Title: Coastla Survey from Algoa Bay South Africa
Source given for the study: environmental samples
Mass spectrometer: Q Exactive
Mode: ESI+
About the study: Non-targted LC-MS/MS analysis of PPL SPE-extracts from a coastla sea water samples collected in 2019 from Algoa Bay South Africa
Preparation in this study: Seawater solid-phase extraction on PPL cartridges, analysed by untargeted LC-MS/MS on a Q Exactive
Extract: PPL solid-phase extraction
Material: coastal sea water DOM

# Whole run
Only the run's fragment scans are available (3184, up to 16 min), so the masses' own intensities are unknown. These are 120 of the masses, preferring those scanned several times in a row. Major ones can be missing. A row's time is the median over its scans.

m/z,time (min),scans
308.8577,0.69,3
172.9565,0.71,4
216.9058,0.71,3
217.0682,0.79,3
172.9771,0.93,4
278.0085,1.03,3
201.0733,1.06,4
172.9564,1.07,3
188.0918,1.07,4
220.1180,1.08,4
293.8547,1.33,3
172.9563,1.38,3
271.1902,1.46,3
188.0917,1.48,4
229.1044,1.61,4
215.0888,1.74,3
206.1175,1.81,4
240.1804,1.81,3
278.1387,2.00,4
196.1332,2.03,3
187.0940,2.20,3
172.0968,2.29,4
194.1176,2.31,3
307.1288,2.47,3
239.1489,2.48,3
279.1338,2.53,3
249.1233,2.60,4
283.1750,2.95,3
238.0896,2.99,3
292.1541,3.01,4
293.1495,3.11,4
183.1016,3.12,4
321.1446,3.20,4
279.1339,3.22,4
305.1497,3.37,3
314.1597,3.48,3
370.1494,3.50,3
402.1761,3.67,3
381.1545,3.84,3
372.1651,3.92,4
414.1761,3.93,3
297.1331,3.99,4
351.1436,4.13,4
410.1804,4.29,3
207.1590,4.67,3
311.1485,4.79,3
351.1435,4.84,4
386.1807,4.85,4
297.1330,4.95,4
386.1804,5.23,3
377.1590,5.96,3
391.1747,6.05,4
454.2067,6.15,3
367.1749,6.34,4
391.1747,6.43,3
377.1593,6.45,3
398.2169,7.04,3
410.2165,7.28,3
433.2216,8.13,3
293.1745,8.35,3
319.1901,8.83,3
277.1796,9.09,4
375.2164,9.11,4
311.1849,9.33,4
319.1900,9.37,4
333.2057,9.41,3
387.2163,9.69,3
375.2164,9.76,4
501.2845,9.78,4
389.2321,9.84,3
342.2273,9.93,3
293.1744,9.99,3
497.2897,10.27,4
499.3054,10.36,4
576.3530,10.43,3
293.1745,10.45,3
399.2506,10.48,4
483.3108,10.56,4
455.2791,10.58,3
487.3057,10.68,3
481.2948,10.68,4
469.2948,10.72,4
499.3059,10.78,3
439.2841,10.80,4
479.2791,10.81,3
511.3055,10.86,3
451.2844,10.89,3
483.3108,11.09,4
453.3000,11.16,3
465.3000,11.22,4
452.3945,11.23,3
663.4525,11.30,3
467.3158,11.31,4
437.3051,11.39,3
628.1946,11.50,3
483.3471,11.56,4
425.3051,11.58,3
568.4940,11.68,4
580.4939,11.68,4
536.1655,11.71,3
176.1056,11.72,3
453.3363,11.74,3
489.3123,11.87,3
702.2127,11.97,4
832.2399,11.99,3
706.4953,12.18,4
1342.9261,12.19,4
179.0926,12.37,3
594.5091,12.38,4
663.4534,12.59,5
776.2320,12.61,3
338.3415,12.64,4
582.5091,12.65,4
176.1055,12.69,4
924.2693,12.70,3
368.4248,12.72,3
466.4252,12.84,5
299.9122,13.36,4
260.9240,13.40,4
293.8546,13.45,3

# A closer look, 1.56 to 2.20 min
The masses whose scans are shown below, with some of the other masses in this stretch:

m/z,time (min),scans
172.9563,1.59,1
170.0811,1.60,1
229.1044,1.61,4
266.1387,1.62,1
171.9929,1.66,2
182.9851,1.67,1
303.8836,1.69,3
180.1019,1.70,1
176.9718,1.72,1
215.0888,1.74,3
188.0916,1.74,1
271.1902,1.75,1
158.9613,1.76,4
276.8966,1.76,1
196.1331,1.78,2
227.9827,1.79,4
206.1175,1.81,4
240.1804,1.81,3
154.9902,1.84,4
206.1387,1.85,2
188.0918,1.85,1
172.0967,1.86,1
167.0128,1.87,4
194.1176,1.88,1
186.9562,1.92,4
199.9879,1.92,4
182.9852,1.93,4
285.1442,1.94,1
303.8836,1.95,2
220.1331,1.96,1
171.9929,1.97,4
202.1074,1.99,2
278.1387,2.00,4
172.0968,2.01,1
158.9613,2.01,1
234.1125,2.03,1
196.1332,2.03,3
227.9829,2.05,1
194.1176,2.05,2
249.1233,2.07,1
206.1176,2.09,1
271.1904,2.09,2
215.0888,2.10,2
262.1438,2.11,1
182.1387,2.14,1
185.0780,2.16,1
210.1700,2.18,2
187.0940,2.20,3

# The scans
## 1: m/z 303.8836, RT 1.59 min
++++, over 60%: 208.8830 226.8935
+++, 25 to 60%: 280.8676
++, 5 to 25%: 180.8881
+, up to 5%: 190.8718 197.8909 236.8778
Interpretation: Likely inorganic or metal-containing ion.

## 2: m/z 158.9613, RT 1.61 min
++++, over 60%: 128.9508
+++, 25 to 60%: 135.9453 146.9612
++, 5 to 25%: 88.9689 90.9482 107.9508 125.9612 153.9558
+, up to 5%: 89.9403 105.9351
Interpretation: Likely salt cluster ion.

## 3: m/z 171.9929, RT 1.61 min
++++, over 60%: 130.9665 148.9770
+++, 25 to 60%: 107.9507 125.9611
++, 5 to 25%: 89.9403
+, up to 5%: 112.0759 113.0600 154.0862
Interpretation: Likely inorganic or metal-containing ion.

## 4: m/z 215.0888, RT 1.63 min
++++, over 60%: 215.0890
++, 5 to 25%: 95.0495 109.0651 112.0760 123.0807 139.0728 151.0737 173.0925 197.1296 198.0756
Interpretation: Precursor loses CH2O2 + H2O to 151.0737. Low-mass fragments fit 112.0760 C6H10NO+. No formula scored well. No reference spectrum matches.

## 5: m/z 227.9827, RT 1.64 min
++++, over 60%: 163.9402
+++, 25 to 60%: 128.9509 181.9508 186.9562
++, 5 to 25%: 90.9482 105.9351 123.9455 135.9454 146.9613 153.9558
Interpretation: Likely inorganic or metal-containing ion.

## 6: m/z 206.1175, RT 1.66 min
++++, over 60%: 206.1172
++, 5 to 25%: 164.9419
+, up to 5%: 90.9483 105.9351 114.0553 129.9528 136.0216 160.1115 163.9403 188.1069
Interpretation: Ion C12H16NO2+, likely [M+H]+ of C12H15NO2; structure open.

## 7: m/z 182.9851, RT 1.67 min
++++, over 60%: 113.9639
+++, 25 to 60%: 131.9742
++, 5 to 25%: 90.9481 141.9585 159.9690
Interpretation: Likely inorganic or metal-containing ion.

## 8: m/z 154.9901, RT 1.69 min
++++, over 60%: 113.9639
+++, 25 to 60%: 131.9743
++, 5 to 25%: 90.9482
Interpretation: Reads as iron adduct ion (FeC4H7N2O+).

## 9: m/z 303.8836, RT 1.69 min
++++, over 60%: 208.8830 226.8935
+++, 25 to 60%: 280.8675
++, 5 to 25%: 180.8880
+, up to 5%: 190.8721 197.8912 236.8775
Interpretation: Likely inorganic or metal-containing ion.

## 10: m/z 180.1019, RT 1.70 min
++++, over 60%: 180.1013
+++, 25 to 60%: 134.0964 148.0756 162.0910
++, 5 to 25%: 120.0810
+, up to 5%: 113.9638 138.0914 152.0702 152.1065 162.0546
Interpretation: Ion C10H14NO2+, likely [M+H]+ of C10H13NO2; structure open.
Peak formulas, by exact mass: 120.0810 = C8H10N+ (loss of C2H4O2); 134.0964 = C9H12N+ (loss of CH2O2); 138.0914 = C8H12NO+ (loss of C2H2O); 148.0756 = C9H10NO+ (loss of CH4O); 152.0702 = C8H10NO2+ (loss of C2H4); 152.1065 = C9H14NO+ (loss of CO); 162.0910 = C10H12NO+ (loss of H2O); 180.1013 = C10H14NO2+ precursor

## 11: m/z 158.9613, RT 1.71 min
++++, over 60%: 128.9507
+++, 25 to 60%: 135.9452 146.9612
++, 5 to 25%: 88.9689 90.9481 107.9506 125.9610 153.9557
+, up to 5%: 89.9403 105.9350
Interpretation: Likely salt cluster ion.

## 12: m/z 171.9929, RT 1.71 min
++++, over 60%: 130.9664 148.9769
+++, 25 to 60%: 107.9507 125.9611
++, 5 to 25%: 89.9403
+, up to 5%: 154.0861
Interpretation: Likely inorganic or metal-containing ion.

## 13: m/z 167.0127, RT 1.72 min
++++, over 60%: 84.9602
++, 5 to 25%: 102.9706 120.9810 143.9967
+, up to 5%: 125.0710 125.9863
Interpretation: Likely inorganic or metal-containing ion.

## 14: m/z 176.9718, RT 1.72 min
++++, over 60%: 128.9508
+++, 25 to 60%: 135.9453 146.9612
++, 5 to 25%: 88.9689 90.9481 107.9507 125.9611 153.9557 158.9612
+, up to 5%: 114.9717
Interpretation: Likely inorganic or metal-containing ion.

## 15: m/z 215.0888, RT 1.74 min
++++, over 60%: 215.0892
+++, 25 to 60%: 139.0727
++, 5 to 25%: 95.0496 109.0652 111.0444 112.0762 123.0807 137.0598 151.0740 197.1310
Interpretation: Ion C8H16NaO5+, likely [M+Na]+ of C8H16O5; structure open. A better scan would help confirm this.
Peak formulas, by exact mass: 95.0496 = C6H7O+; 109.0652 = C7H9O+; 111.0444 = C6H7O2+; 137.0598 = C8H9O2+; 139.0727 = C6H12NaO2+ (loss of C2H4O3); 151.0740 = C7H12NaO2+ (loss of CH2O2 + H2O); 215.0892 = C8H16NaO5+ precursor

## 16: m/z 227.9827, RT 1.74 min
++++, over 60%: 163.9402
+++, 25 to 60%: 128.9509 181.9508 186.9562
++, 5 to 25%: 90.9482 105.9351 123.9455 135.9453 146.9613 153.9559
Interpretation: Likely inorganic or metal-containing ion.

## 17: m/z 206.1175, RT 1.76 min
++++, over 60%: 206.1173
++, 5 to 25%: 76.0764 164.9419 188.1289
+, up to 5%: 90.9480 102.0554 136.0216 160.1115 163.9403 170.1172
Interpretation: The ion is C12H16NO2+. A better scan would help confirm this.

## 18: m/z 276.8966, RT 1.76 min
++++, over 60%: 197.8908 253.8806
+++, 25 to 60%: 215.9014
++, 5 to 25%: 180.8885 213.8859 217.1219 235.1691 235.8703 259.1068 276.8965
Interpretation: Likely inorganic or metal-containing ion. A better scan would help confirm this.

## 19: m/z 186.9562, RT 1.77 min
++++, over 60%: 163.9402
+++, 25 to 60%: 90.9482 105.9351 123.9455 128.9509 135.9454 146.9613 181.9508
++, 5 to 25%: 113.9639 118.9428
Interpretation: Likely inorganic or metal-containing ion.

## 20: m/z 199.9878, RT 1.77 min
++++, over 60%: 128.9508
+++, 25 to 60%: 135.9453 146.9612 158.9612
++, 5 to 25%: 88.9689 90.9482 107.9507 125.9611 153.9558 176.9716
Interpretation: Likely inorganic or metal-containing ion.

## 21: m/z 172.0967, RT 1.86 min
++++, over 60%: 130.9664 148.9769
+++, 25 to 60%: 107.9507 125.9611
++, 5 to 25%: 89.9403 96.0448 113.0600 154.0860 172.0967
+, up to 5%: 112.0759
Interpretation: The ion is C8H14NO3+. A better scan would help confirm this. Much of the strong signal is not assigned to this ion.

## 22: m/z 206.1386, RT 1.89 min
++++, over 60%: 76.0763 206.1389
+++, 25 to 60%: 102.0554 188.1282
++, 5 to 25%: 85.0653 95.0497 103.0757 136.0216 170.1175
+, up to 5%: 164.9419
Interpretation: Likely Dexpanthenol, CC(C)(CO)C(O)C(=O)NCCCO (C9H19NO4, [M+H]+).
Candidates for C9H19NO4 [M+H]+, with the chance of each: Dexpanthenol, CC(C)(CO)C(O)C(=O)NCCCO, p=83%; none of these, p=17%
Peak formulas, by exact mass: 76.0763 = C3H10NO+ (loss of C6H10O3); 85.0653 = C5H9O+ (loss of C4H11NO3); 95.0497 = C6H7O+; 102.0554 = C4H8NO2+ from *C(=O)NCCCO; 103.0757 = C5H11O2+ from *C(O)C(C)(C)CO; 170.1175 = C9H16NO2+ (loss of 2 H2O); 188.1282 = C9H18NO3+ (loss of H2O); 206.1389 = C9H20NO4+ precursor

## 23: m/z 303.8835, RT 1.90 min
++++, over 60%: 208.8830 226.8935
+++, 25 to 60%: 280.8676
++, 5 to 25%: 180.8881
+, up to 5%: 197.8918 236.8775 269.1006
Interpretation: Likely inorganic or metal-containing ion.

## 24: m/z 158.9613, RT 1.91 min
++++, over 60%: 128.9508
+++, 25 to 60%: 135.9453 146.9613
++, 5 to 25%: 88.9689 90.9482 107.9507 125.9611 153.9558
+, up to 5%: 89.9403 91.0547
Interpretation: Likely salt cluster ion.

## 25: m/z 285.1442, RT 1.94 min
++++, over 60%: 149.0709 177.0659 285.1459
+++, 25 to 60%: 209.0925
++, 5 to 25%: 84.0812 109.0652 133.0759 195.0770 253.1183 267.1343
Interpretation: Ion C13H21N2O5+, likely [M+H]+ of C13H20N2O5; structure open. A better scan would help confirm this.
Peak formulas, by exact mass: 84.0812 = C5H10N+; 109.0652 = C7H9O+ (loss of C6H12N2O4); 133.0759 = C8H9N2+ (loss of C5H12O5); 149.0709 = C8H9N2O+ (loss of C5H12O4); 195.0770 = C9H11N2O3+ (loss of C4H10O2); 209.0925 = C10H13N2O3+ (loss of C3H8O2); 253.1183 = C12H17N2O4+ (loss of CH4O); 267.1343 = C13H19N2O4+ (loss of H2O); 285.1459 = C13H21N2O5+ precursor

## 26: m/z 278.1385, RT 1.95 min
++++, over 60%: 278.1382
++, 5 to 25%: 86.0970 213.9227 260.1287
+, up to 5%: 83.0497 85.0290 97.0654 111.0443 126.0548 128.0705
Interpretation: The ion is C15H20NO4+.
Peak formulas, by exact mass: 83.0497 = C5H7O+ (loss of C10H13NO3); 85.0290 = C4H5O2+ (loss of C11H15NO2); 86.0970 = C5H12N+ (loss of C10H8O4); 97.0654 = C6H9O+ (loss of C9H11NO3); 111.0443 = C6H7O2+ (loss of C9H13NO2); 126.0548 = C6H8NO2+ (loss of C9H12O2); 128.0705 = C6H10NO2+ (loss of C9H10O2); 260.1287 = C15H18NO3+ (loss of H2O); 278.1382 = C15H20NO4+ precursor

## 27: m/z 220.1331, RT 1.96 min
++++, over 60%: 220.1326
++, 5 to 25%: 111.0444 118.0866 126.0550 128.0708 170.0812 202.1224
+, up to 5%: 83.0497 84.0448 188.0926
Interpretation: Ion C13H18NO2+, likely [M+H]+ of C13H17NO2; structure open.
Peak formulas, by exact mass: 83.0497 = C5H7O+ (loss of C8H11NO); 84.0448 = C4H6NO+ (loss of C9H12O); 111.0444 = C6H7O2+ (loss of C7H11N); 118.0866 = C5H12NO2+ (loss of C8H6); 126.0550 = C6H8NO2+ (loss of C7H10); 128.0708 = C6H10NO2+ (loss of C7H8); 202.1224 = C13H16NO+ (loss of H2O); 220.1326 = C13H18NO2+ precursor

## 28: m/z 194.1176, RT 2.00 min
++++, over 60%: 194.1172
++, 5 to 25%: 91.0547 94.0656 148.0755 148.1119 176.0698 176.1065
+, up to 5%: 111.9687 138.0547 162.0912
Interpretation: Ion C11H16NO2+, likely [M+H]+ of C11H15NO2; structure open.
Peak formulas, by exact mass: 91.0547 = C7H7+ (loss of C4H9NO2); 94.0656 = C6H8N+ (loss of C5H8O2); 138.0547 = C7H8NO2+ (loss of C4H8); 148.0755 = C9H10NO+ (loss of C2H6O); 148.1119 = C10H14N+ (loss of CH2O2); 162.0912 = C10H12NO+ (loss of CH4O); 176.1065 = C11H14NO+ (loss of H2O); 194.1172 = C11H16NO2+ precursor

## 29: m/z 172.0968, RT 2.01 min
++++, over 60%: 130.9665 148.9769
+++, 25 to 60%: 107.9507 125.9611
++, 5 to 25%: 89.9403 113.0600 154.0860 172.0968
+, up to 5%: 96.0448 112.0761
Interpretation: The ion is C8H14NO3+. A better scan would help confirm this. Much of the strong signal is not assigned to this ion.

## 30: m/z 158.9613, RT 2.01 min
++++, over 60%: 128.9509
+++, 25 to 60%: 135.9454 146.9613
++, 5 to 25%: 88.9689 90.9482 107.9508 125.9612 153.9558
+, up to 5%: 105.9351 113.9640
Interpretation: Likely salt cluster ion.

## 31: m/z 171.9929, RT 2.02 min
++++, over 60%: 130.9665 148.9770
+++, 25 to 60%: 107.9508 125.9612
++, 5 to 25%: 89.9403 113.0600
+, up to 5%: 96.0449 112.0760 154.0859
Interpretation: Likely inorganic or metal-containing ion.

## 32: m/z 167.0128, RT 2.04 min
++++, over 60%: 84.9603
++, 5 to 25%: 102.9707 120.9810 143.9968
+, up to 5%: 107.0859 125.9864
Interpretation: Likely inorganic or metal-containing ion.

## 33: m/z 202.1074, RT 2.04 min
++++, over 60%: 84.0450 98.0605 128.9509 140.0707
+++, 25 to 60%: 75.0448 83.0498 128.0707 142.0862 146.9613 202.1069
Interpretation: The ion is C9H16NO4+.
Peak formulas, by exact mass: 75.0448 = C3H7O2+ (loss of C6H9NO2); 83.0498 = C5H7O+ (loss of C4H9NO3); 84.0450 = C4H6NO+ (loss of C5H10O3); 98.0605 = C5H8NO+ (loss of C4H8O3); 128.0707 = C6H10NO2+ (loss of C3H6O2); 140.0707 = C7H10NO2+ (loss of C2H6O2); 142.0862 = C7H12NO2+ (loss of C2H4O2); 202.1069 = C9H16NO4+ precursor

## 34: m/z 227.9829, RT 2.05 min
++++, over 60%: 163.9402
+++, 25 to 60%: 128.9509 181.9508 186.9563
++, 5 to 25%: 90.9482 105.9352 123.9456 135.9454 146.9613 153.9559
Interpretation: Likely inorganic or metal-containing ion.

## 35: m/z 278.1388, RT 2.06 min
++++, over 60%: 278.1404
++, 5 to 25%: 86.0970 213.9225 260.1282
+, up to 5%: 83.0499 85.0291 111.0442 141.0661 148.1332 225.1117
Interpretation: Best ion formula, uncertain: C15H20NO4+. A better scan would help confirm this.
Peak formulas, by exact mass: 83.0499 = C5H7O+ (loss of C10H13NO3); 85.0291 = C4H5O2+ (loss of C11H15NO2); 86.0970 = C5H12N+ (loss of C10H8O4); 111.0442 = C6H7O2+ (loss of C9H13NO2); 225.1117 = C12H17O4+ (loss of C3H3N); 260.1282 = C15H18NO3+ (loss of H2O); 278.1404 = C15H20NO4+ precursor

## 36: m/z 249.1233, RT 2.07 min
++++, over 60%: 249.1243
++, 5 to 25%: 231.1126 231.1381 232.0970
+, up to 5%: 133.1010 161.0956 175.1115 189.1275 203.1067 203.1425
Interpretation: The ion is C13H17N2O3+. A better scan would help confirm this.
Peak formulas, by exact mass: 231.1126 = C13H15N2O2+ (loss of H2O); 232.0970 = C13H14NO3+ (loss of NH3); 249.1243 = C13H17N2O3+ precursor

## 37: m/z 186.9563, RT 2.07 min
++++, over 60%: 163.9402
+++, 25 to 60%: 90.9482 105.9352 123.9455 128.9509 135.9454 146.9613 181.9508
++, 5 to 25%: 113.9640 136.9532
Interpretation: Likely inorganic or metal-containing ion.

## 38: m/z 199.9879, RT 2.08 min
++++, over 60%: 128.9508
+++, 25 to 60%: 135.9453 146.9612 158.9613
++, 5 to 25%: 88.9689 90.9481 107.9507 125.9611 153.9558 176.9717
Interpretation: Likely inorganic or metal-containing ion.

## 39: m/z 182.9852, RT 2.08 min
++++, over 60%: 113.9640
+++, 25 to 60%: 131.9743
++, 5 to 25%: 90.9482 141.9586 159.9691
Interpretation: Likely inorganic or metal-containing ion.

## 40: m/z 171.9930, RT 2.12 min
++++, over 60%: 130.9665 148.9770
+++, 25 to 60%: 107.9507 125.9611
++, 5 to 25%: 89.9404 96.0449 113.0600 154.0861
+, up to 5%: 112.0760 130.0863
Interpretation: Likely inorganic or metal-containing ion.

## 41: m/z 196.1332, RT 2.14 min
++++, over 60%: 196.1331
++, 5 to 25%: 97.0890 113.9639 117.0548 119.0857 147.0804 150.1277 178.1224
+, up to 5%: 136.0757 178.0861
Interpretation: The ion is C11H18NO2+.
Peak formulas, by exact mass: 119.0857 = C9H11+ (loss of C2H7NO2); 136.0757 = C8H10NO+ (loss of C3H8O); 147.0804 = C10H11O+; 150.1277 = C10H16N+ (loss of CH2O2); 178.1224 = C11H16NO+ (loss of H2O); 196.1331 = C11H18NO2+ precursor

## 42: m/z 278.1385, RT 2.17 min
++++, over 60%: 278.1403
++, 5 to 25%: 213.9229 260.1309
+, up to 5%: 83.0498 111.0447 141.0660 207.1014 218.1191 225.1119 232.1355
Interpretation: The ion is C15H20NO4+. A better scan would help confirm this.
Peak formulas, by exact mass: 83.0498 = C5H7O+ (loss of C10H13NO3); 111.0447 = C6H7O2+ (loss of C9H13NO2); 207.1014 = C12H15O3+ (loss of C3H5NO); 225.1119 = C12H17O4+ (loss of C3H3N); 278.1403 = C15H20NO4+ precursor

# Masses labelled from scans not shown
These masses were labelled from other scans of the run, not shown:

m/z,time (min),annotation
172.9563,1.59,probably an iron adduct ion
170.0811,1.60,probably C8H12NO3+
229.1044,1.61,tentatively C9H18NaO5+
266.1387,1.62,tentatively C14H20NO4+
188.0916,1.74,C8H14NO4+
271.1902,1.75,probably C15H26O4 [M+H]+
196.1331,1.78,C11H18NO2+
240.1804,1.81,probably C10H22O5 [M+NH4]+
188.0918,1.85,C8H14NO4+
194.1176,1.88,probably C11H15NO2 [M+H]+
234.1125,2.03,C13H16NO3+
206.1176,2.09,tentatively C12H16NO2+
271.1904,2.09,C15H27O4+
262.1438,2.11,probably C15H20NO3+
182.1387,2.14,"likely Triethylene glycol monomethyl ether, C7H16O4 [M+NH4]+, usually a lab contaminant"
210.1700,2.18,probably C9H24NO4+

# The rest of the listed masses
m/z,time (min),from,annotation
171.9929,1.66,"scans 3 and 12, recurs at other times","probably an inorganic or metal-containing ion (perhaps background, or a peak's tail)"
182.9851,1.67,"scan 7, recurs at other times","probably an inorganic or metal-containing ion (perhaps background, or a peak's tail)"
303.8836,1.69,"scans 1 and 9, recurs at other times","probably an inorganic or metal-containing ion (perhaps background, or a peak's tail)"
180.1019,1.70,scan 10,probably C10H13NO2 [M+H]+
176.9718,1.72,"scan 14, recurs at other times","probably an inorganic or metal-containing ion (perhaps background, or a peak's tail)"
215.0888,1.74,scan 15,probably C8H16O5 [M+Na]+
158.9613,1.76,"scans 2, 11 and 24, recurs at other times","probably a salt cluster ion (perhaps background, or a peak's tail)"
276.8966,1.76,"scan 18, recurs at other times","probably an inorganic or metal-containing ion (perhaps background, or a peak's tail)"
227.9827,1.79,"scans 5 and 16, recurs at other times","probably an inorganic or metal-containing ion (perhaps background, or a peak's tail)"
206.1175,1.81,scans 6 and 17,probably C12H15NO2 [M+H]+
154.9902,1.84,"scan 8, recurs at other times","probably an iron adduct ion (perhaps background, or a peak's tail)"
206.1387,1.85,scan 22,"likely Dexpanthenol, C9H19NO4 [M+H]+"
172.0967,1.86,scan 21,probably C8H14NO3+ (the spectrum may be mixed)
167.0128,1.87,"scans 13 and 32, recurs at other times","probably an inorganic or metal-containing ion (perhaps background, or a peak's tail)"
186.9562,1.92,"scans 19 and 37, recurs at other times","probably an inorganic or metal-containing ion (perhaps background, or a peak's tail)"
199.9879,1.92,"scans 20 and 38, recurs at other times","probably an inorganic or metal-containing ion (perhaps background, or a peak's tail)"
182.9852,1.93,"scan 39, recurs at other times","probably an inorganic or metal-containing ion (perhaps background, or a peak's tail)"
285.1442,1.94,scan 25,probably C13H20N2O5 [M+H]+
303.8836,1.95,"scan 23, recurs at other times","probably an inorganic or metal-containing ion (perhaps background, or a peak's tail)"
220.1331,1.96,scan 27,probably C13H17NO2 [M+H]+
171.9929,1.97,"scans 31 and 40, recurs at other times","probably an inorganic or metal-containing ion (perhaps background, or a peak's tail)"
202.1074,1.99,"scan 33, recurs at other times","C9H16NO4+ (perhaps background, or a peak's tail)"
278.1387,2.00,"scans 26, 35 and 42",C15H20NO4+
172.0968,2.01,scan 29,probably C8H14NO3+ (the spectrum may be mixed)
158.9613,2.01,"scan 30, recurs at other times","probably a salt cluster ion (perhaps background, or a peak's tail)"
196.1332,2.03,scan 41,C11H18NO2+
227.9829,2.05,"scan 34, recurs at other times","probably an inorganic or metal-containing ion (perhaps background, or a peak's tail)"
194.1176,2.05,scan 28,probably C11H15NO2 [M+H]+
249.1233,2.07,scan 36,probably C13H17N2O3+
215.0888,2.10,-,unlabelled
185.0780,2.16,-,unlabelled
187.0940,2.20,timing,"probably [M+Na]+ of the molecule that gives 182.1387 (likely Triethylene glycol monomethyl ether), usually a lab contaminant"

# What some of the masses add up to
- At 2.14 min, 2 masses probably come from one molecule, likely Triethylene glycol monomethyl ether (C7H16O4), usually a lab contaminant: 182.1387 [M+NH4]+ and 187.0940 [M+Na]+.